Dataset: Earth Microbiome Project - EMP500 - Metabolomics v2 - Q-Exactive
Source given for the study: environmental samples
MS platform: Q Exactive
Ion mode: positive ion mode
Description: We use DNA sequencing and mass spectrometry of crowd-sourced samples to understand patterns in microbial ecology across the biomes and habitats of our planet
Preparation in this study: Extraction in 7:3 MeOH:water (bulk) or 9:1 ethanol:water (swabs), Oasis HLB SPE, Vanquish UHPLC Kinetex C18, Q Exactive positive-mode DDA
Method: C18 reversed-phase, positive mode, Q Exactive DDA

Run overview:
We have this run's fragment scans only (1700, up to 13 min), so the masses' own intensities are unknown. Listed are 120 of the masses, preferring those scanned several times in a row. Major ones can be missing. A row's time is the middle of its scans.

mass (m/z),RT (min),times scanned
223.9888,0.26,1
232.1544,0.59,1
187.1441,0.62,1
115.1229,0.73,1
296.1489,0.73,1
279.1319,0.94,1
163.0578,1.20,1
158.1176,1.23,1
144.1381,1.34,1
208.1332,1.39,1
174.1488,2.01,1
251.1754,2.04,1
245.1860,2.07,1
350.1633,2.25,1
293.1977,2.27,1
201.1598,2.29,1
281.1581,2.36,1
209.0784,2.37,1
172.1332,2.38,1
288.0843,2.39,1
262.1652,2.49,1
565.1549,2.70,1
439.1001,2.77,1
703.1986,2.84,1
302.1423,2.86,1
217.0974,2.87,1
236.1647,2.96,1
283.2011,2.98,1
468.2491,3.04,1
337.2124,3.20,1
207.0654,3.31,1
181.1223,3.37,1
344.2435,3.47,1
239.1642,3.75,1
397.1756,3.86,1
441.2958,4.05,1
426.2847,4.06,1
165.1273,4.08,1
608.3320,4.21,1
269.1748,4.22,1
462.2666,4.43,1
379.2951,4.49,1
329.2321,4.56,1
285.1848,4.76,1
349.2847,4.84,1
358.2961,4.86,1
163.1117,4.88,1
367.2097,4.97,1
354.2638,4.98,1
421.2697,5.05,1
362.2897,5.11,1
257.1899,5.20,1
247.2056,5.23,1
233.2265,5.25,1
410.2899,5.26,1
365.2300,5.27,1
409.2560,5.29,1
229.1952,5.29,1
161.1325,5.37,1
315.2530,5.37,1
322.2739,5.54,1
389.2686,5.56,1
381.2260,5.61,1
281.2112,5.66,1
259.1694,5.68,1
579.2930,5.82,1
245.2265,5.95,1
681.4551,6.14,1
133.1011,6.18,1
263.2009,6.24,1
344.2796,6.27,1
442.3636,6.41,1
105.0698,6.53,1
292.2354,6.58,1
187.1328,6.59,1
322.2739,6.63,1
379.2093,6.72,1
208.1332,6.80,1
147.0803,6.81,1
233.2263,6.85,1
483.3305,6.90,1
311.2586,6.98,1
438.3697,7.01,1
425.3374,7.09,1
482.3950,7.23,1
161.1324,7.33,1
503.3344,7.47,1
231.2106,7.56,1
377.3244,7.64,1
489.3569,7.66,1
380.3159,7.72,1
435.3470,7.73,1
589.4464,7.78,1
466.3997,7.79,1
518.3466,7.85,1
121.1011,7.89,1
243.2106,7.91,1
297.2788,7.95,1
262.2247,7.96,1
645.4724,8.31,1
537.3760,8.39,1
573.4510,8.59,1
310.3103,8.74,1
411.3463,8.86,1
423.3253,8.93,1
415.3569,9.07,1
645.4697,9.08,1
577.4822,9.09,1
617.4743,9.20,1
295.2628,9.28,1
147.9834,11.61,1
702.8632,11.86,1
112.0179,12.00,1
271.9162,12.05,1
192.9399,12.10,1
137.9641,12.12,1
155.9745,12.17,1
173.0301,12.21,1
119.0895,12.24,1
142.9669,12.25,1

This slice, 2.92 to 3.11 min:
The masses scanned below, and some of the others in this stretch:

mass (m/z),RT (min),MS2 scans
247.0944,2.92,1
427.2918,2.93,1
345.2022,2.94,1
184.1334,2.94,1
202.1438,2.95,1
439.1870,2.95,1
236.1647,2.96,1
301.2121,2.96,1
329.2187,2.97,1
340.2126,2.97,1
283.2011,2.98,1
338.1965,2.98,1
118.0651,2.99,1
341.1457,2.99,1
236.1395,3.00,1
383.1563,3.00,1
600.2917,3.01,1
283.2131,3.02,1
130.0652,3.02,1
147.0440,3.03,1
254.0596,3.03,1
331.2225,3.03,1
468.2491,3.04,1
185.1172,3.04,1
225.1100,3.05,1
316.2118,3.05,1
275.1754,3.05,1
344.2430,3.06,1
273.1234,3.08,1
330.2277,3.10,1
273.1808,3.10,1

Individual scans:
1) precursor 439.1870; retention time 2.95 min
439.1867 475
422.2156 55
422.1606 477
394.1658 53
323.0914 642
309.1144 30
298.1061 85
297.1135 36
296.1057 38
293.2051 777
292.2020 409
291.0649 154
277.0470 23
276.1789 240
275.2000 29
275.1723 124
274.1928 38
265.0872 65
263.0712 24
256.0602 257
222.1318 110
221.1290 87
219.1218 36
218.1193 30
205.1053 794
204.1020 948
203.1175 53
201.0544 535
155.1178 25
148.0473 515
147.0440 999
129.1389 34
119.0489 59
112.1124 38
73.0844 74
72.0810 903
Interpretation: Ion C24H27N2O6+, likely [M+H]+ of C24H26N2O6; structure open. This scan alone may not settle the call.
Assigned peaks: 72.0810 C4H10N+; 119.0489 C8H7O+; 147.0440 C9H7O2+; 201.0544 C12H9O3+; 203.1175 C12H15N2O+; 204.1020 C12H14NO2+; 221.1290 C12H17N2O2+; 256.0602 C14H10NO4+; 291.0649 C18H11O4+; 323.0914 C19H15O5+; 394.1658 C23H24NO5+ loss of CH3NO; 422.1606 C24H24NO6+ loss of NH3; 439.1867 C24H27N2O6+ precursor

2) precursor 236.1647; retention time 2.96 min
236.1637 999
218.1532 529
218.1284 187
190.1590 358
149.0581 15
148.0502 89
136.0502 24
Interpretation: Ion C14H22NO2+, likely [M+H]+ of C14H21NO2; structure open.
Assigned peaks: 190.1590 C13H20N+ loss of CH2O2; 218.1532 C14H20NO+ loss of H2O; 236.1637 C14H22NO2+ precursor

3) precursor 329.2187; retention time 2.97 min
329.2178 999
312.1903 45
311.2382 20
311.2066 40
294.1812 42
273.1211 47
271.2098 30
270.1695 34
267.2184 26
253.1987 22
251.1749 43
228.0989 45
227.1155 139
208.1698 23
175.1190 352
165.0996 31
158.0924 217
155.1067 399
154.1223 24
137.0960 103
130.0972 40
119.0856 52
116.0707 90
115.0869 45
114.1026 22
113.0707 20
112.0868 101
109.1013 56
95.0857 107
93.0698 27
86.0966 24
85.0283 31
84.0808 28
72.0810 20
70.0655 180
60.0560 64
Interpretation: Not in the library, but it fragments like a known compound (CCCC=CC(=O)NC(CCCNC(=N)N)C(=O)O) offset by +58.0419 = +C3H6O. So [M+H]+ of C15H28N4O4. Treat the relationship as a lead only.
Assigned peaks: 70.0655 C4H8N+; 72.0810 C4H10N+; 84.0808 C5H10N+; 86.0966 C5H12N+; 112.0868 C5H10N3+; 113.0707 C5H9N2O+; 114.1026 C5H12N3+; 115.0869 C5H11N2O+; 116.0707 C5H10NO2+; 130.0972 C5H12N3O+; 137.0960 C9H13O+; 155.1067 C9H15O2+; 158.0924 C6H12N3O2+; 175.1190 C6H15N4O2+; 251.1749 C14H23N2O2+ loss of CH6N2O2; 270.1695 C14H24NO4+ loss of CH5N3; 329.2178 C15H29N4O4+ precursor

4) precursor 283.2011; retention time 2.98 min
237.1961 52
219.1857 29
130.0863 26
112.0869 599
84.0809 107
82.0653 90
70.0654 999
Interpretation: Ion formula C15H27N2O3+; adduct and structure open. This scan alone may not settle the call.
Assigned peaks: 70.0654 C4H8N+; 82.0653 C5H8N+; 84.0809 C5H10N+; 237.1961 C14H25N2O+ loss of CH2O2

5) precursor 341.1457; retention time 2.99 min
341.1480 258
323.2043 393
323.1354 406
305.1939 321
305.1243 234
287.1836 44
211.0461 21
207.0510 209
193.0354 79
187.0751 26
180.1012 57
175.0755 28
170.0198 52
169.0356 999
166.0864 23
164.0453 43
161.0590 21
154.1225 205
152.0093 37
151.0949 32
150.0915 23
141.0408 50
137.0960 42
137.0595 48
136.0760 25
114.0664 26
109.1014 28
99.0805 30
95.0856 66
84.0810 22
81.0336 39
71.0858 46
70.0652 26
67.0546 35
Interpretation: Ion C14H21N4O6+, likely [M+H]+ of C14H20N4O6; structure open.
Assigned peaks: 71.0858 C5H11+; 95.0856 C7H11+; 137.0595 C8H9O2+; 137.0960 C9H13O+; 141.0408 C4H5N4O2+; 154.1225 C9H16NO+; 164.0453 C7H6N3O2+; 169.0356 C5H5N4O3+; 170.0198 C5H4N3O4+; 180.1012 C10H14NO2+; 193.0354 C7H5N4O3+; 207.0510 C8H7N4O3+; 305.1243 C14H17N4O4+ loss of 2 H2O; 323.1354 C14H19N4O5+ loss of H2O; 341.1480 C14H21N4O6+ precursor

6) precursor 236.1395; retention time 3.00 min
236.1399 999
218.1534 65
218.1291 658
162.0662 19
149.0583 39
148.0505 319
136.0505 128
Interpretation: [M+H]+ of C12H17N3O2; best candidate, uncertain: 3,N4-Hydroxy-epoxyoctenal-cytosine, CCCCCC(O)c1cnc2cc[nH]c(=O)n12.
Assigned peaks: 136.0505 C6H6N3O+; 148.0505 C7H6N3O+ loss of C5H12O; 218.1291 C12H16N3O+ loss of H2O; 236.1399 C12H18N3O2+ precursor
Possible structures for C12H17N3O2 [M+H]+ (probability): 3,N4-Hydroxy-epoxyoctenal-cytosine, CCCCCC(O)c1cnc2cc[nH]c(=O)n12, p=0.60; CCC(CO)CCc1c[nH]c2c(=O)[nH]cnc12, p=0.09; CCC(O)CCCc1c[nH]c2c(=O)[nH]cnc12, p=0.06; something else, p=0.25

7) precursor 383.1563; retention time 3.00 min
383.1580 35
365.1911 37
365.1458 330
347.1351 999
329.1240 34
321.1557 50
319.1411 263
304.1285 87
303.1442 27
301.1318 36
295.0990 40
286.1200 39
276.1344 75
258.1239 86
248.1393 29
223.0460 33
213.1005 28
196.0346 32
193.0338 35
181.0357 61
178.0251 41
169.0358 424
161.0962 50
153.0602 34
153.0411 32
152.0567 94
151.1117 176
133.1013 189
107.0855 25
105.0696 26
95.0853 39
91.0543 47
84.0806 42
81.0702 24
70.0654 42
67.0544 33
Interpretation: Tentative composition C16H23N4O7+.
Assigned peaks: 70.0654 C4H8N+; 84.0806 C5H10N+; 91.0543 C7H7+; 151.1117 C10H15O+; 161.0962 C11H13O+; 169.0358 C5H5N4O3+; 178.0251 C7H4N3O3+; 181.0357 C6H5N4O3+; 258.1239 C14H16N3O2+; 276.1344 C14H18N3O3+; 304.1285 C15H18N3O4+ loss of CH5NO3; 321.1557 C15H21N4O4+ loss of CH2O3; 347.1351 C16H19N4O5+ loss of 2 H2O; 365.1458 C16H21N4O6+ loss of H2O; 383.1580 C16H23N4O7+ precursor

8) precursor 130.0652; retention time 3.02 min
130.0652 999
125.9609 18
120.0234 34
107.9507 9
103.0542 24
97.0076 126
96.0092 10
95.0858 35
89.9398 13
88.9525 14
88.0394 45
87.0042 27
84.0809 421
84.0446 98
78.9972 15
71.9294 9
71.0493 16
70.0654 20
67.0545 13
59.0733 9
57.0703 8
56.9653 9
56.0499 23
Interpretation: Tentative composition C9H8N+. This scan alone may not settle the call.

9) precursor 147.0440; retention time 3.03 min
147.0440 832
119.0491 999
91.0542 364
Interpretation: Ion formula C9H7O2+; adduct and structure open. May be an in-source fragment.
Assigned peaks: 91.0542 C7H7+ loss of C2O2; 119.0491 C8H7O+ loss of CO; 147.0440 C9H7O2+ precursor

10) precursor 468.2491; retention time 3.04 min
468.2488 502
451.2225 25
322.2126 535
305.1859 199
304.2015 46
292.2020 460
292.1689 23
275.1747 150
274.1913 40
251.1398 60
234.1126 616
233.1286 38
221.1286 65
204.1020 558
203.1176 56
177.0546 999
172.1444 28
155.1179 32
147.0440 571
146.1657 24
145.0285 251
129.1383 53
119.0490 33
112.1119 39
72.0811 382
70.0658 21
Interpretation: Ion C26H34N3O5+, likely [M+H]+ of C26H33N3O5; structure open.
Assigned peaks: 72.0811 C4H10N+; 129.1383 C7H17N2+; 145.0285 C9H5O2+; 147.0440 C9H7O2+; 177.0546 C10H9O3+; 203.1176 C12H15N2O+; 204.1020 C12H14NO2+; 221.1286 C12H17N2O2+; 234.1126 C13H16NO3+; 251.1398 C13H19N2O3+; 275.1747 C16H23N2O2+; 292.2020 C16H26N3O2+; 304.2015 C17H26N3O2+; 305.1859 C17H25N2O3+; 322.2126 C17H28N3O3+; 468.2488 C26H34N3O5+ precursor
Possible structures for C26H33N3O5 [M+H]+ (probability): COc1cc(C=CC(=O)N(CCCCN)CCCNC(=O)C=Cc2ccc(O)cc2)ccc1O, p=0.18; COc1cc(C=CC(=O)NCCCN(CCCCN)C(=O)C=Cc2ccc(O)cc2)ccc1O, p=0.10; COc1cc(C=CC(=O)NCCCCNCCCNC(=O)C=Cc2ccc(O)cc2)ccc1O, p=0.04; COc1cc(C=CC(=O)NCCCNCCCCNC(=O)C=Cc2ccc(O)cc2)ccc1O, p=0.04; something else, p=0.64

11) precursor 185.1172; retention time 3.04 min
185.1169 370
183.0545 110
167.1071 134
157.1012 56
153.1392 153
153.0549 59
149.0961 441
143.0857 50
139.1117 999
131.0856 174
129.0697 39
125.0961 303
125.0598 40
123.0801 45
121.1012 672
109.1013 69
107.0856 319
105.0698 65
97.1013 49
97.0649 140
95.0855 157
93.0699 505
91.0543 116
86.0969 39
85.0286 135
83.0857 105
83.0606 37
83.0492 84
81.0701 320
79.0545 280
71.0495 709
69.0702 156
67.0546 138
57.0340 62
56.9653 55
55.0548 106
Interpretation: Ion formula C10H17O3+; adduct and structure open.
Assigned peaks: 55.0548 C4H7+; 57.0340 C3H5O+; 67.0546 C5H7+; 69.0702 C5H9+; 71.0495 C4H7O+; 79.0545 C6H7+; 81.0701 C6H9+; 83.0492 C5H7O+; 83.0857 C6H11+; 85.0286 C4H5O2+; 91.0543 C7H7+; 93.0699 C7H9+ loss of C3H8O3; 95.0855 C7H11+ loss of C3H6O3; 97.0649 C6H9O+ loss of C4H8O2; 97.1013 C7H13+ loss of C3H4O3; 105.0698 C8H9+; 107.0856 C8H11+ loss of C2H6O3; 109.1013 C8H13+ loss of C2H4O3; 123.0801 C8H11O+ loss of C2H6O2; 125.0598 C7H9O2+ loss of C3H8O; 125.0961 C8H13O+ loss of C2H4O2; 131.0856 C10H11+ loss of 3 H2O; 139.1117 C9H15O+ loss of CH2O2; 149.0961 C10H13O+ loss of 2 H2O; 167.1071 C10H15O2+ loss of H2O; 185.1169 C10H17O3+ precursor

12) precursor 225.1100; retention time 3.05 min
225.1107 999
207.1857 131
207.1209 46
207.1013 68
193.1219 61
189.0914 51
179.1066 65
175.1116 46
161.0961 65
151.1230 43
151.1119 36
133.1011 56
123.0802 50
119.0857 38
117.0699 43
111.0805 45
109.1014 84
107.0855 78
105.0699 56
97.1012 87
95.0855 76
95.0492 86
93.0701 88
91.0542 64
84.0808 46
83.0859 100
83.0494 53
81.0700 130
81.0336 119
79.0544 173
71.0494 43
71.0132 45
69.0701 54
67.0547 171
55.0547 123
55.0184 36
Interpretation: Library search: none. No formula scored well. By mass alone: 151.1230 C9H15N2+, 123.0802 C8H11O+, 111.0805 C7H11O+, 109.1014 C8H13+, 97.1012 C7H13+, 95.0855 C7H11+, 84.0808 C5H10N+, 83.0859 C6H11+, 83.0494 C5H7O+, 81.0700 C6H9+, 71.0494 C4H7O+, 71.0132 C3H3O2+, 69.0701 C5H9+, 67.0547 C5H7+, 55.0547 C4H7+. Commonly read as 84.0808 (lysine or pipecolate immonium), though other structures fit.

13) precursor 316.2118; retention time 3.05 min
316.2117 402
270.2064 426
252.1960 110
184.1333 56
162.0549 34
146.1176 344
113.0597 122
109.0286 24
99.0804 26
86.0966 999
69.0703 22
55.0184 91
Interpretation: Ion C16H30NO5+, likely [M+H]+ of C16H29NO5; structure open.
Assigned peaks: 55.0184 C3H3O+; 86.0966 C5H12N+; 113.0597 C6H9O2+; 146.1176 C7H16NO2+; 184.1333 C10H18NO2+; 252.1960 C15H26NO2+ loss of CH2O2 + H2O; 270.2064 C15H28NO3+ loss of CH2O2; 316.2117 C16H30NO5+ precursor
Possible structures for C16H29NO5 [M+H]+ (probability): CC(C)CC(NC(=O)CCCCCCCCC(=O)O)C(=O)O (in silico), p=0.09; CCC(C)C(NC(=O)CCCCCCCCC(=O)O)C(=O)O (in silico), p=0.05; CCCCCCCC(=O)N(C(=O)CO)C(C(=O)O)C(C)CC (in silico), p=0.03; something else, p=0.83

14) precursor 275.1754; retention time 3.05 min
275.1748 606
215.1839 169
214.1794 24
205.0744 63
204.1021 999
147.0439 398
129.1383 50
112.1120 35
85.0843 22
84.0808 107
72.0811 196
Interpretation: Tentative composition C16H23N2O2+.
Assigned peaks: 72.0811 C4H10N+; 84.0808 C5H10N+; 129.1383 C7H17N2+; 147.0439 C9H7O2+; 204.1021 C12H14NO2+ loss of C4H9N; 275.1748 C16H23N2O2+ precursor

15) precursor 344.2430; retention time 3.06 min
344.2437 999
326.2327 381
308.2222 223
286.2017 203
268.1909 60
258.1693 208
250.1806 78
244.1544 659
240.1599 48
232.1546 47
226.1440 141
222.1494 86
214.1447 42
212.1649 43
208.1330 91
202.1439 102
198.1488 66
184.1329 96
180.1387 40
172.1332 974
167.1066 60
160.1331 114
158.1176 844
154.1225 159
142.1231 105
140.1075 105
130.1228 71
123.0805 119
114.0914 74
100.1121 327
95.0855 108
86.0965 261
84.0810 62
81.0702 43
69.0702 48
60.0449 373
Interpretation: Ion formula C18H34NO5+; adduct and structure open.
Assigned peaks: 60.0449 C2H6NO+; 69.0702 C5H9+; 81.0702 C6H9+; 84.0810 C5H10N+; 86.0965 C5H12N+; 95.0855 C7H11+; 100.1121 C6H14N+; 114.0914 C6H12NO+; 123.0805 C8H11O+; 130.1228 C7H16NO+; 140.1075 C8H14NO+; 142.1231 C8H16NO+; 154.1225 C9H16NO+; 158.1176 C8H16NO2+; 160.1331 C8H18NO2+; 167.1066 C10H15O2+; 172.1332 C9H18NO2+; 180.1387 C11H18NO+; 184.1329 C10H18NO2+; 198.1488 C11H20NO2+; 202.1439 C10H20NO3+; 212.1649 C12H22NO2+; 226.1440 C12H20NO3+; 232.1546 C11H22NO4+; 240.1599 C13H22NO3+; 244.1544 C12H22NO4+; 250.1806 C15H24NO2+; 258.1693 C13H24NO4+ loss of C5H10O; 268.1909 C15H26NO3+ loss of C3H8O2; 286.2017 C15H28NO4+ loss of C3H6O; 308.2222 C18H30NO3+ loss of 2 H2O; 326.2327 C18H32NO4+ loss of H2O; 344.2437 C18H34NO5+ precursor

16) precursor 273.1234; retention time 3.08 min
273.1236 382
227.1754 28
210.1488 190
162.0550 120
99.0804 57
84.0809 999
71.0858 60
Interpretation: Tentative composition C15H17N2O3+.
Assigned peaks: 71.0858 C5H11+; 84.0809 C5H10N+; 99.0804 C6H11O+; 162.0550 C9H8NO2+; 273.1236 C15H17N2O3+ precursor
Possible structures for C15H16N2O3 [M+H]+ (probability): N-(2-oxochromen-6-yl)piperidine-2-carboxamide, O=C(Nc1ccc2oc(=O)ccc2c1)C1CCCCN1, p=0.07; 1-oxo-2-[(3S)-2-oxoazepan-3-yl]-3H-isoindole-4-carbaldehyde, O=Cc1cccc2c1CN(C1CCCCNC1=O)C2=O, p=0.04; 4-methyl-2-[(3S)-2-oxoazepan-3-yl]isoindole-1,3-dione, Cc1cccc2c1C(=O)N(C1CCCCNC1=O)C2=O, p=0.03; something else, p=0.86

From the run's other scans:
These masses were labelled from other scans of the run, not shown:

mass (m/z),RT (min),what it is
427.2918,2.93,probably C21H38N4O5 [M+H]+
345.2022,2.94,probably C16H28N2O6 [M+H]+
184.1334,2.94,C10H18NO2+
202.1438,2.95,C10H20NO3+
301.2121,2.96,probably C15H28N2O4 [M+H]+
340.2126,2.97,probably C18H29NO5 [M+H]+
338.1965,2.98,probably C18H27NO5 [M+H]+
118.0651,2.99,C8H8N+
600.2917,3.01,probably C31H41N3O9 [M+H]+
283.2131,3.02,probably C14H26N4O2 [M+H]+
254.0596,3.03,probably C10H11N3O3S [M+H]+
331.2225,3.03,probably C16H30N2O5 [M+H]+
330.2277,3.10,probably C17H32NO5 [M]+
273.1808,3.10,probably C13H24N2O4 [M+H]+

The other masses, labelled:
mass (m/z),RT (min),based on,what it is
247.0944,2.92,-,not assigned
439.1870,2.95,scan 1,probably C24H26N2O6 [M+H]+
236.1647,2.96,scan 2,probably C14H21NO2 [M+H]+
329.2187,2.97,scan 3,probably C15H28N4O4 [M+H]+
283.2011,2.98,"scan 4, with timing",probably [M+H-H2O]+ of the molecule that gives 301.2121 (C15H28N2O4)
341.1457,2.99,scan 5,probably C14H20N4O6 [M+H]+
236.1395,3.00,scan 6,"tentatively 3,N4-Hydroxy-epoxyoctenal-cytosine, C12H17N3O2 [M+H]+"
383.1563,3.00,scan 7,tentatively C16H23N4O7+
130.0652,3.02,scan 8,tentatively C9H8N+
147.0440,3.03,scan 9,C9H7O2+
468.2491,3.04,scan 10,probably C26H33N3O5 [M+H]+
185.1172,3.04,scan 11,C10H17O3+
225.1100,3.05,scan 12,not assigned
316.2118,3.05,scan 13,probably C16H29NO5 [M+H]+
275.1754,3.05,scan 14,tentatively C16H23N2O2+
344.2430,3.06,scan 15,C18H34NO5+
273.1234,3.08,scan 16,tentatively C15H17N2O3+

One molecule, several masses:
- At 2.96 min, 2 masses probably come from one molecule, C15H28N2O4: 301.2121 [M+H]+ and 283.2011 [M+H-H2O]+.